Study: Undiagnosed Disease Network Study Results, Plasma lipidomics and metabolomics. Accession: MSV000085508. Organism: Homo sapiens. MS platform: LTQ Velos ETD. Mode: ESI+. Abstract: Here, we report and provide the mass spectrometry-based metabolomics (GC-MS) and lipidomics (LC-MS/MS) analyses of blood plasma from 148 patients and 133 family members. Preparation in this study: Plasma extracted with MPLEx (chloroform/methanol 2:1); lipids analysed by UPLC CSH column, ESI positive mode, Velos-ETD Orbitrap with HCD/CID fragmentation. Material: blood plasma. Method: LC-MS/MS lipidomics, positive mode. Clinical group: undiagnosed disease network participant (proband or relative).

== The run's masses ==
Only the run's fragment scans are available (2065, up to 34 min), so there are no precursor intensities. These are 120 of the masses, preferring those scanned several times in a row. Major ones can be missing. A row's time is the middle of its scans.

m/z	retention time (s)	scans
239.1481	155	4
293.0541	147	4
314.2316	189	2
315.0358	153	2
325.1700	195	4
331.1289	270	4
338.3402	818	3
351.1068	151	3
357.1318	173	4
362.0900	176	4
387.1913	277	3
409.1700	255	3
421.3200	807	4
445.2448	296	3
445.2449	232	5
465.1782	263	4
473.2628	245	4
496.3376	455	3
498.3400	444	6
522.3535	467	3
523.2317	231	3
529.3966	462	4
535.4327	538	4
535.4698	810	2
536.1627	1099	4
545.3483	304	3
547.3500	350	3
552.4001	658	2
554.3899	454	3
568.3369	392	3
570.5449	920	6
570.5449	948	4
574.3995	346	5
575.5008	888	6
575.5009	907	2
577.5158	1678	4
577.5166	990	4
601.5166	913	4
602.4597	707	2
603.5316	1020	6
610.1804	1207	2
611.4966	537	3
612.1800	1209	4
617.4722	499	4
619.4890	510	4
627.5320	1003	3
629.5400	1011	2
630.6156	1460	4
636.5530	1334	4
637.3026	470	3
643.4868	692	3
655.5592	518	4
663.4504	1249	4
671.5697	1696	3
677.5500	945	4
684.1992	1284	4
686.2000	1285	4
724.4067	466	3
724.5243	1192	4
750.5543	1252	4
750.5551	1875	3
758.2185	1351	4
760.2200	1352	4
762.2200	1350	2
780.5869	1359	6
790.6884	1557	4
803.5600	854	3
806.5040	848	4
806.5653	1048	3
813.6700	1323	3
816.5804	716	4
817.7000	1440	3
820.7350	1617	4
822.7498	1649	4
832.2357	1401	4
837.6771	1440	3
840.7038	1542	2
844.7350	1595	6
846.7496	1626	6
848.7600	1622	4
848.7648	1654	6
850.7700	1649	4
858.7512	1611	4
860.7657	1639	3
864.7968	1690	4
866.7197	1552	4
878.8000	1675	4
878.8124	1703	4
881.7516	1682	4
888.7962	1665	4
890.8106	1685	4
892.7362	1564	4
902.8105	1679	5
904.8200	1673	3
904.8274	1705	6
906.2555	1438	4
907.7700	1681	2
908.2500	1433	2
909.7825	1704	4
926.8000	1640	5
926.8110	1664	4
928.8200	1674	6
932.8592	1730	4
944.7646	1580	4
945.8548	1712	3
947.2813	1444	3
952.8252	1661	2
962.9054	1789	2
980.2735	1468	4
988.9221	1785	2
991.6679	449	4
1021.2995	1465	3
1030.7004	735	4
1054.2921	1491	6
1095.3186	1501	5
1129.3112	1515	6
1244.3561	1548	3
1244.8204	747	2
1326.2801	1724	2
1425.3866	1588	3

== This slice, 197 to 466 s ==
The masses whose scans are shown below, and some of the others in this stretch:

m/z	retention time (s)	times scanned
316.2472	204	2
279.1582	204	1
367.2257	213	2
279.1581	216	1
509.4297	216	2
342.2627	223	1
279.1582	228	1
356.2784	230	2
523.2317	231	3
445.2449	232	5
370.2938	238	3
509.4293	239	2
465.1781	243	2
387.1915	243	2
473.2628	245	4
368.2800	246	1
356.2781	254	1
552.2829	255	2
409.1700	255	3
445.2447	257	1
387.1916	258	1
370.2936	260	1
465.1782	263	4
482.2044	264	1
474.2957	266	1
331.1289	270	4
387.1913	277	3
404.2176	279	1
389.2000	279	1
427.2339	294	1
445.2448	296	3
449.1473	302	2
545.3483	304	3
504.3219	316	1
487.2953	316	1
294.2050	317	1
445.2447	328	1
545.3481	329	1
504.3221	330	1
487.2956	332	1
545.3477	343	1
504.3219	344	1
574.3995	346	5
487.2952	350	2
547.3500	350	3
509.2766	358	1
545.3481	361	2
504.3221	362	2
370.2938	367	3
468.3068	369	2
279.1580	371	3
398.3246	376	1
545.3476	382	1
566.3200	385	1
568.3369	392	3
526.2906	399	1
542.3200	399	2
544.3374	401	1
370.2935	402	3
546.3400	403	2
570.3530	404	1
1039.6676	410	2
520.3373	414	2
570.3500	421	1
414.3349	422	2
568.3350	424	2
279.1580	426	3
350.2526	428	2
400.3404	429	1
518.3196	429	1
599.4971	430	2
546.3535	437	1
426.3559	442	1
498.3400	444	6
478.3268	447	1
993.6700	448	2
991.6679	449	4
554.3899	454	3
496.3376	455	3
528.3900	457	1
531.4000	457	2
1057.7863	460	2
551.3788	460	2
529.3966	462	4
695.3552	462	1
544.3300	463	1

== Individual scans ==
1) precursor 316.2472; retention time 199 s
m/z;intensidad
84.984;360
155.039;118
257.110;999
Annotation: Tentative composition C17H34NO4+. This scan alone may not settle the call. Some main peaks are unassigned, so the spectrum may be mixed.

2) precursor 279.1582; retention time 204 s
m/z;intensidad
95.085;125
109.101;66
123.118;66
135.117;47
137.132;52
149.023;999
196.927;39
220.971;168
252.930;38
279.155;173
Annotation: Ion C16H23O4+, likely [M+H]+ of C16H22O4; structure open.
Peak assignments:
- 279.155 C16H23O4+ precursor
- 149.023 C8H5O3+
- 137.132 C10H17+
- 135.117 C10H15+
- 109.101 C8H13+
- 95.085 C7H11+

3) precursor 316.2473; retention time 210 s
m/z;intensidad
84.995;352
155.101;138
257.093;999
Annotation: Ion formula C17H34NO4+; adduct and structure open. This scan alone may not settle the call. Some main peaks are unassigned, so the spectrum may be mixed.

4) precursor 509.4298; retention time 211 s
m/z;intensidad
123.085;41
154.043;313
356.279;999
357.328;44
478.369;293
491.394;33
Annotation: [M+H]+ of C30H56N2O4; a weak lead is Bis(1,2,2,6,6-pentamethyl-4-piperidyl) sebacate, CN1C(C)(C)CC(OC(=O)CCCCCCCCC(=O)OC2CC(C)(C)N(C)C(C)(C)C2)CC1(C)C or something close to it. This scan alone may not settle the call.
Peak assignments:
- 356.279 C20H38NO4+
Ranked candidates for C30H56N2O4 [M+H]+:
- Bis(1,2,2,6,6-pentamethyl-4-piperidyl) sebacate, CN1C(C)(C)CC(OC(=O)CCCCCCCCC(=O)OC2CC(C)(C)N(C)C(C)(C)C2)CC1(C)C 0.31
- none of these 0.69

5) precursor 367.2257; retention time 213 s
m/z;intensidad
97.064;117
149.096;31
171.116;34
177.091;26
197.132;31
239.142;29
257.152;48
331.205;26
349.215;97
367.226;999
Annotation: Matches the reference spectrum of Drospirenone. Formula C24H30O3, ion [M+H]+, structure C12(C)CCC(=O)C=C1C1CC1C1C2CCC2(C)C1C1CC1C21CCC(=O)O1.
Peak assignments:
- 367.226 C24H31O3+ precursor
- 349.215 C24H29O2+ (loss of H2O)
- 331.205 C24H27O+ (loss of 2 H2O)
- 257.152 C17H21O2+
- 239.142 C17H19O+
- 197.132 C15H17+
- 177.091 C11H13O2+
- 171.116 C13H15+
- 149.096 C10H13O+
- 97.064 C6H9O+

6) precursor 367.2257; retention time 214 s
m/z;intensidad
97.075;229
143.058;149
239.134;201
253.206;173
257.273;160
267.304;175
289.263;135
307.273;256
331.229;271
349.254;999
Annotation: Ion formula C24H31O3+; adduct and structure open. This scan alone may not settle the call. Some main peaks are unassigned, so the spectrum may be mixed.

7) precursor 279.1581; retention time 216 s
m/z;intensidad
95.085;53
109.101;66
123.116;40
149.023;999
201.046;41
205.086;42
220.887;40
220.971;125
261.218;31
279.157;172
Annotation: Ion C16H23O4+, likely [M+H]+ of C16H22O4; structure open.
Peak assignments:
- 279.157 C16H23O4+ precursor
- 205.086 C12H13O3+ (loss of C4H10O)
- 149.023 C8H5O3+
- 123.116 C9H15+
- 109.101 C8H13+
- 95.085 C7H11+

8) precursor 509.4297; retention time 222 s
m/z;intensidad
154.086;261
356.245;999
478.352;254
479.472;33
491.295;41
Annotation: Tentative composition C30H57N2O4+. This scan alone may not settle the call.

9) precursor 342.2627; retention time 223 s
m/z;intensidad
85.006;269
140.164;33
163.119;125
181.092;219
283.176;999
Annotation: Tentative composition C19H36NO4+. This scan alone may not settle the call.

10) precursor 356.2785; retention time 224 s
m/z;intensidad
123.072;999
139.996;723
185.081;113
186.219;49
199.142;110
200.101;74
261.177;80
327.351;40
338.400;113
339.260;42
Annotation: Tentative composition C20H38NO4+. This scan alone may not settle the call.

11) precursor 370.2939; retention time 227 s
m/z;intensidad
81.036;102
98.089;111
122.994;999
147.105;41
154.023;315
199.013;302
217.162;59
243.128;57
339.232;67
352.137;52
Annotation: Tentative composition C21H40NO4+. This scan alone may not settle the call.

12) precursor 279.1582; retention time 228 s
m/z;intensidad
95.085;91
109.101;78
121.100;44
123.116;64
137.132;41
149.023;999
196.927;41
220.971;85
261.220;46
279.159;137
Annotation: Ion C16H23O4+, likely [M+H]+ of C16H22O4; structure open.
Peak assignments:
- 279.159 C16H23O4+ precursor
- 149.023 C8H5O3+
- 137.132 C10H17+
- 123.116 C9H15+
- 121.100 C9H13+
- 109.101 C8H13+
- 95.085 C7H11+

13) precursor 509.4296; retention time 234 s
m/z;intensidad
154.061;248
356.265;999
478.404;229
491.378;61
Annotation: Tentative formulas, best first: C30H57N2O4+ 0.09. Fragments with one fitting formula: 154.061 C6H8N3O2+.

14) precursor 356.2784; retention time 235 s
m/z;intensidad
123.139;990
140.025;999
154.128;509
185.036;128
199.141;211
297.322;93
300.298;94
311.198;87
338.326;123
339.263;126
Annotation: Tentative composition C20H38NO4+. This scan alone may not settle the call.

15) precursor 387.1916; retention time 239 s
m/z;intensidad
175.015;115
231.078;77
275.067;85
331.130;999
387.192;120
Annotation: Tentative formulas, best first: C19H32O6P+ 0.35. Neutral losses: C4H8 to 331.130.

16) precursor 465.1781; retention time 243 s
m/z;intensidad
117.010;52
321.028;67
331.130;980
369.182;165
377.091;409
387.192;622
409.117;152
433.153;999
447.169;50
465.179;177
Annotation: Tentative formulas, best first: C20H35O8P2+ 0.58. Top candidate: [M+H]+ of C20H34O8P2. If C20H35O8P2+: assigned product ions: 447.169 C20H33O7P2+, 433.153 C19H31O7P2+, 409.117 C16H27O8P2+, 377.091 C15H23O7P2+, 369.182 C19H30O5P+, 321.028 C11H15O7P2+. Neutral losses: CH4O to 433.153, C4H8 to 409.117.

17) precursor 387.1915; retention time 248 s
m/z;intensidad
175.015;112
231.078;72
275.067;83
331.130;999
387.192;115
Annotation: Tentative formulas, best first: C19H32O6P+ 0.44. Neutral losses: C4H8 to 331.130.

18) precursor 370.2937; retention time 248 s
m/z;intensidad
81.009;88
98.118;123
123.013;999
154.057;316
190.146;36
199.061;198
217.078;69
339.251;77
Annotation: Tentative composition C21H40NO4+. This scan alone may not settle the call. Some main peaks are unassigned, so the spectrum may be mixed.

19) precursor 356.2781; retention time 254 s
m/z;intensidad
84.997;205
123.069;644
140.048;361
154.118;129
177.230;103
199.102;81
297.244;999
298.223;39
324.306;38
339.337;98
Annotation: Tentative composition C20H38NO4+. This scan alone may not settle the call.

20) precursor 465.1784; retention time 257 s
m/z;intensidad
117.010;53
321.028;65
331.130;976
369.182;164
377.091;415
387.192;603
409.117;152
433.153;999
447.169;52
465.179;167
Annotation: Tentative formulas, best first: C20H35O8P2+ 0.51. Top candidate: [M+H]+ of C20H34O8P2. If C20H35O8P2+: assigned ions: 447.169 C20H33O7P2+, 433.153 C19H31O7P2+, 409.117 C16H27O8P2+, 377.091 C15H23O7P2+, 369.182 C19H30O5P+, 321.028 C11H15O7P2+. Neutral losses: CH4O to 433.153, C4H8 to 409.117.

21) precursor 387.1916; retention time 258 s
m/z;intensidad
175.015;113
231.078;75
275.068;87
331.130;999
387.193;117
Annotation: Tentative formulas, best first: C19H32O6P+ 0.38. Neutral losses: C4H8 to 331.130.

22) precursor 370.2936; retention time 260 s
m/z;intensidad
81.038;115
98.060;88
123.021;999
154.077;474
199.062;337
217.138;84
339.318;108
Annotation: Tentative composition C21H40NO4+. This scan alone may not settle the call.

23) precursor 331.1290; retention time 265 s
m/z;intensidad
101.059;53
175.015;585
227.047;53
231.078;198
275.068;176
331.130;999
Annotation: Tentative composition C15H24O6P+.
Peak assignments:
- 331.130 C15H24O6P+ precursor
- 275.068 C11H16O6P+ (loss of C4H8)
- 231.078 C10H16O4P+
- 227.047 C10H12O4P+
- 175.015 C6H8O4P+
- 101.059 C5H9O2+
Ranked candidates for C15H23O6P [M+H]+:
- CCCCOP(=O)(OCC1(CO)COC1)Oc1ccccc1 (in silico) 0.15
- none of these 0.85

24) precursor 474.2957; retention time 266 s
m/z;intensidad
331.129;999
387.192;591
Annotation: Tentative formulas, best first: C24H45NO6P+ 0.66. Top candidate: [M+H]+ of C24H44NO6P. If C24H45NO6P+: assigned product ions: 387.192 C19H32O6P+, 331.129 C15H24O6P+.

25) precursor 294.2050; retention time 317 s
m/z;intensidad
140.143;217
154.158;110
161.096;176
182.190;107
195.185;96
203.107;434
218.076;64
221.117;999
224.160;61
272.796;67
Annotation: Ion formula C17H28NO3+; adduct and structure open.
Peak assignments:
- 221.117 C13H17O3+ (loss of C4H11N)
- 182.190 C12H24N+
- 161.096 C11H13O+
- 154.158 C10H20N+

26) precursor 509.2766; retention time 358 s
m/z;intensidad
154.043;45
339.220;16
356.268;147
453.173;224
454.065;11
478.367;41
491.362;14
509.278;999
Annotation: Ion formula C29H43NaO4P+; adduct and structure open. Another ion of the same compound would help confirm this.

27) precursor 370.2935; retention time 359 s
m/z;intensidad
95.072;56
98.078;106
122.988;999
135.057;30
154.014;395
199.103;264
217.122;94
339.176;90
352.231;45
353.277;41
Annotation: Tentative composition C21H40NO4+. This scan alone may not settle the call. Some main peaks are unassigned, so the spectrum may be mixed.

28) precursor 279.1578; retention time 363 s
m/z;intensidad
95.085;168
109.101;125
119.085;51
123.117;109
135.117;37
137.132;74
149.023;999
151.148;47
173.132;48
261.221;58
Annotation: Ion C16H23O4+, likely [M+H]+ of C16H22O4; structure open.
Peak assignments:
- 173.132 C13H17+
- 151.148 C11H19+
- 149.023 C8H5O3+
- 137.132 C10H17+
- 123.117 C9H15+
- 119.085 C9H11+
- 109.101 C8H13+
- 95.085 C7H11+

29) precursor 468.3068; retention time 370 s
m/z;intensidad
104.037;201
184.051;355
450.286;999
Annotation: Ion formula C22H47NO7P+; adduct and structure open. This scan alone may not settle the call. Some main peaks are unassigned, so the spectrum may be mixed.

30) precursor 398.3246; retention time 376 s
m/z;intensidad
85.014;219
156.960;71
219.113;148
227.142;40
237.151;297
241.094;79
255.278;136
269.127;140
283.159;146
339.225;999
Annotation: Tentative composition C23H44NO4+. This scan alone may not settle the call. Some main peaks are unassigned, so the spectrum may be mixed.

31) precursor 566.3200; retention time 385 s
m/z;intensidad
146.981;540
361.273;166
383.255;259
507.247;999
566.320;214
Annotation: Probably LPC 20:4, C28H50NO7P, as [M+Na]+.
Peak assignments:
- 566.320 C28H50NNaO7P+ precursor
- 507.247 C25H41NaO7P+ (loss of C3H9N)
- 361.273 C23H37O3+
- 146.981 C2H5NaO4P+

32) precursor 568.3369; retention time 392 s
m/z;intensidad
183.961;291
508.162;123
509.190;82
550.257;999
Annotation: Ion formula C30H51NO7P+; adduct and structure open. This scan alone may not settle the call. Some main peaks are unassigned, so the spectrum may be mixed.

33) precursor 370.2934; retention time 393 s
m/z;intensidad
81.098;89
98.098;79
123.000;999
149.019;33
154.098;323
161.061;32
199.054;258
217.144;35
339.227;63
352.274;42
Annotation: Tentative composition C21H40NO4+.

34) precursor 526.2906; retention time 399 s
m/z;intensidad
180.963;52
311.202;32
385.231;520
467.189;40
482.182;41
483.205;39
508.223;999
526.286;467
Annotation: Tentative composition C27H45NO7P+. This scan alone may not settle the call. Some main peaks are unassigned, so the spectrum may be mixed.

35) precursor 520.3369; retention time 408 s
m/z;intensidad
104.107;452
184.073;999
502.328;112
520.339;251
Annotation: Level 3: LPC 18:2 | C26H50NO7P | [M+H]+.
Peak assignments:
- 520.339 C26H51NO7P+ precursor
- 502.328 C26H49NO6P+ (loss of H2O)
- 184.073 C5H15NO4P+
- 104.107 C5H14NO+

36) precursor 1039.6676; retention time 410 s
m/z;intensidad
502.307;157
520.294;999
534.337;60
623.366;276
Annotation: Appears at about the same time as scan 35, and together they fit one molecule, C26H50NO7P, as [M+H]+ there and [2M+H]+ here. So this ion is probably C52H101N2O14P2+.

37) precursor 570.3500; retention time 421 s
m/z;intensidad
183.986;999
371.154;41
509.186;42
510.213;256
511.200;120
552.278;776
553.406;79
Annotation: Tentative composition C30H53NO7P+. This scan alone may not settle the call. Some main peaks are unassigned, so the spectrum may be mixed.

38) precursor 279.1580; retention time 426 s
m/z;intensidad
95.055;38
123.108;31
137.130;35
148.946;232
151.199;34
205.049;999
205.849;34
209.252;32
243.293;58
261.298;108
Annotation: Ion formula C16H23O4+; adduct and structure open. This scan alone may not settle the call. Some main peaks are unassigned, so the spectrum may be mixed.

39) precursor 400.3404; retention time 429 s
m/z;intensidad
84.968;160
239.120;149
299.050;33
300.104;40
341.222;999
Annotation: Ion formula C23H46NO4+; adduct and structure open. Some main peaks are unassigned, so the spectrum may be mixed.

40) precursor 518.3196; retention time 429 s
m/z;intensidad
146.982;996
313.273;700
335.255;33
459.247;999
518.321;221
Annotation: A weak lead: LPC 16:0, C24H50NO7P, [M+Na]+.
Peak assignments:
- 518.321 C24H50NNaO7P+ precursor
- 459.247 C21H41NaO7P+ (loss of C3H9N)
- 313.273 C19H37O3+
- 146.982 C2H5NaO4P+

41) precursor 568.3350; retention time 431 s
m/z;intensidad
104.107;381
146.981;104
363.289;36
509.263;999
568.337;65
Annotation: Ion C28H52NNaO7P+, likely [M+Na]+ of C28H52NO7P; structure open.
Peak assignments:
- 568.337 C28H52NNaO7P+ precursor
- 509.263 C25H43NaO7P+ (loss of C3H9N)
- 146.981 C2H5NaO4P+
- 104.107 C5H14NO+

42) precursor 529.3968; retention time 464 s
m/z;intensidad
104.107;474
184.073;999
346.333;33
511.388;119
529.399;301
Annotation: Formula only (level 4): ion C32H53N2O4+; adduct uncertain.
Peak assignments:
- 529.399 C32H53N2O4+ precursor
- 511.388 C32H51N2O3+ (loss of H2O)
- 104.107 C5H14NO+

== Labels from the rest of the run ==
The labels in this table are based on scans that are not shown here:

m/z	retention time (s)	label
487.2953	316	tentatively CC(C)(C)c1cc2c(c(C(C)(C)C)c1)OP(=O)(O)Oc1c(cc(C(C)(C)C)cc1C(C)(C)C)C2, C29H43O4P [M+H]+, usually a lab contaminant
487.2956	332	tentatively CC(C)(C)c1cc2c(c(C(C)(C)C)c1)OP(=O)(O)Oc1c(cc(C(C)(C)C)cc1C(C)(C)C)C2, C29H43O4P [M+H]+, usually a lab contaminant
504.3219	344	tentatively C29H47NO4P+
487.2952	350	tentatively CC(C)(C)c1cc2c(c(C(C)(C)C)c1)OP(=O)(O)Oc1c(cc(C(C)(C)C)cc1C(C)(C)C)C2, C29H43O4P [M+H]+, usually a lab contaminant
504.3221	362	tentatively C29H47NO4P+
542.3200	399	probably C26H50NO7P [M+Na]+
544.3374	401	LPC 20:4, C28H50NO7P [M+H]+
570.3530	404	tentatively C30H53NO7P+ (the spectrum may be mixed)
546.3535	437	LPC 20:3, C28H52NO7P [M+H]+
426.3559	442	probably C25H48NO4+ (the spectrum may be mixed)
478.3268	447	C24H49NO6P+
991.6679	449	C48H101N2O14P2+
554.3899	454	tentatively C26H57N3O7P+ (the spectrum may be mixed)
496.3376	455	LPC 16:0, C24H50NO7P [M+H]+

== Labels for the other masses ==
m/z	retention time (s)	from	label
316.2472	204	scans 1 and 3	tentatively C17H34NO4+ (the spectrum may be mixed)
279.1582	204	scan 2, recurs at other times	probably C16H22O4 [M+H]+ (perhaps background, or a peak's tail)
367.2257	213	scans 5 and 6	putatively Drospirenone, C24H30O3 [M+H]+
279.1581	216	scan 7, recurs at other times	probably C16H22O4 [M+H]+ (perhaps background, or a peak's tail)
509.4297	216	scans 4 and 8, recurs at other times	tentatively Bis(1,2,2,6,6-pentamethyl-4-piperidyl) sebacate or an isomer, C30H56N2O4 [M+H]+, usually a lab contaminant (perhaps background, or a peak's tail)
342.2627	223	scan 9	tentatively C19H36NO4+
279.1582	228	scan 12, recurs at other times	probably C16H22O4 [M+H]+ (perhaps background, or a peak's tail)
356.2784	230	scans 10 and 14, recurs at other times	tentatively C20H38NO4+ (perhaps background, or a peak's tail)
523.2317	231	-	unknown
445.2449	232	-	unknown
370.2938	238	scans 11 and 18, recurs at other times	tentatively C21H40NO4+ (perhaps background, or a peak's tail)
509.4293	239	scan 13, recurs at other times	unknown (perhaps background, or a peak's tail)
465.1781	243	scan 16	unknown
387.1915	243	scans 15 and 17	unknown
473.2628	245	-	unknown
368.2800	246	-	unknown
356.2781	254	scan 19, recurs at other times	tentatively C20H38NO4+ (perhaps background, or a peak's tail)
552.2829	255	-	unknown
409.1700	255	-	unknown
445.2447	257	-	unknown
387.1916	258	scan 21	unknown
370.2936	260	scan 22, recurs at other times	tentatively C21H40NO4+ (perhaps background, or a peak's tail)
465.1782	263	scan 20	unknown
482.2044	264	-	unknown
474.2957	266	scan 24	unknown
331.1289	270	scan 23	tentatively C15H24O6P+
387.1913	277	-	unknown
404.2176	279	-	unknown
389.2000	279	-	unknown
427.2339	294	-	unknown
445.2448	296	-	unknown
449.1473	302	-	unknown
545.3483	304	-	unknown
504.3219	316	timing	probably [M+NH4]+ of the molecule that gives 487.2953 (C29H43O4P), usually a lab contaminant
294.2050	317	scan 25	C17H28NO3+
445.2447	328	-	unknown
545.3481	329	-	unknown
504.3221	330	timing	probably [M+NH4]+ of the molecule that gives 487.2956 (C29H43O4P), usually a lab contaminant
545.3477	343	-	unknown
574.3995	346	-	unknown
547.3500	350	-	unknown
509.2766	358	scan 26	probably C29H43NaO4P+
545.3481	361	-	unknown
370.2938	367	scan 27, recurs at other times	tentatively C21H40NO4+ (the spectrum may be mixed) (perhaps background, or a peak's tail)
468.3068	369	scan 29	probably C22H47NO7P+ (the spectrum may be mixed)
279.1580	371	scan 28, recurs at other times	probably C16H22O4 [M+H]+ (perhaps background, or a peak's tail)
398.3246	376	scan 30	tentatively C23H44NO4+ (the spectrum may be mixed)
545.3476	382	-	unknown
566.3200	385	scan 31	likely LPC 20:4, C28H50NO7P [M+Na]+
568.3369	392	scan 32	probably C30H51NO7P+ (the spectrum may be mixed)
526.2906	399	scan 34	tentatively C27H45NO7P+ (the spectrum may be mixed)
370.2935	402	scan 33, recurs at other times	tentatively C21H40NO4+ (perhaps background, or a peak's tail)
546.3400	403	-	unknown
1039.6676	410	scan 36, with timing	probably [2M+H]+ of the molecule that gives 520.3373 (LPC 18:2)
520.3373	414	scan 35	LPC 18:2, C26H50NO7P [M+H]+
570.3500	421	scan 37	tentatively C30H53NO7P+ (the spectrum may be mixed)
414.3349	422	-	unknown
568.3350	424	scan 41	probably C28H52NO7P [M+Na]+
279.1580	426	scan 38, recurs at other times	probably C16H23O4+ (the spectrum may be mixed) (perhaps background, or a peak's tail)
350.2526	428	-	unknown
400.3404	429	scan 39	probably C23H46NO4+ (the spectrum may be mixed)
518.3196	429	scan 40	tentatively LPC 16:0, C24H50NO7P [M+Na]+
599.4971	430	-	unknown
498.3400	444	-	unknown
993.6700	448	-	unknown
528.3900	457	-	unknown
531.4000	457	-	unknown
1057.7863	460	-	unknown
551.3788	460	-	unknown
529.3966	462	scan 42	C32H53N2O4+
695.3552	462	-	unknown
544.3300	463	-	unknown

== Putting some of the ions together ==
- At 316 s, 2 masses probably come from one molecule, tentatively CC(C)(C)c1cc2c(c(C(C)(C)C)c1)OP(=O)(O)Oc1c(cc(C(C)(C)C)cc1C(C)(C)C)C2 (C29H43O4P), usually a lab contaminant: 487.2953 [M+H]+ and 504.3219 [M+NH4]+.
- At 332 s, 2 masses probably come from one molecule, tentatively CC(C)(C)c1cc2c(c(C(C)(C)C)c1)OP(=O)(O)Oc1c(cc(C(C)(C)C)cc1C(C)(C)C)C2 (C29H43O4P), usually a lab contaminant: 487.2956 [M+H]+ and 504.3221 [M+NH4]+.
- At 414 s, 2 masses probably come from one molecule, LPC 18:2 (C26H50NO7P): 520.3373 [M+H]+ and 1039.6676 [2M+H]+.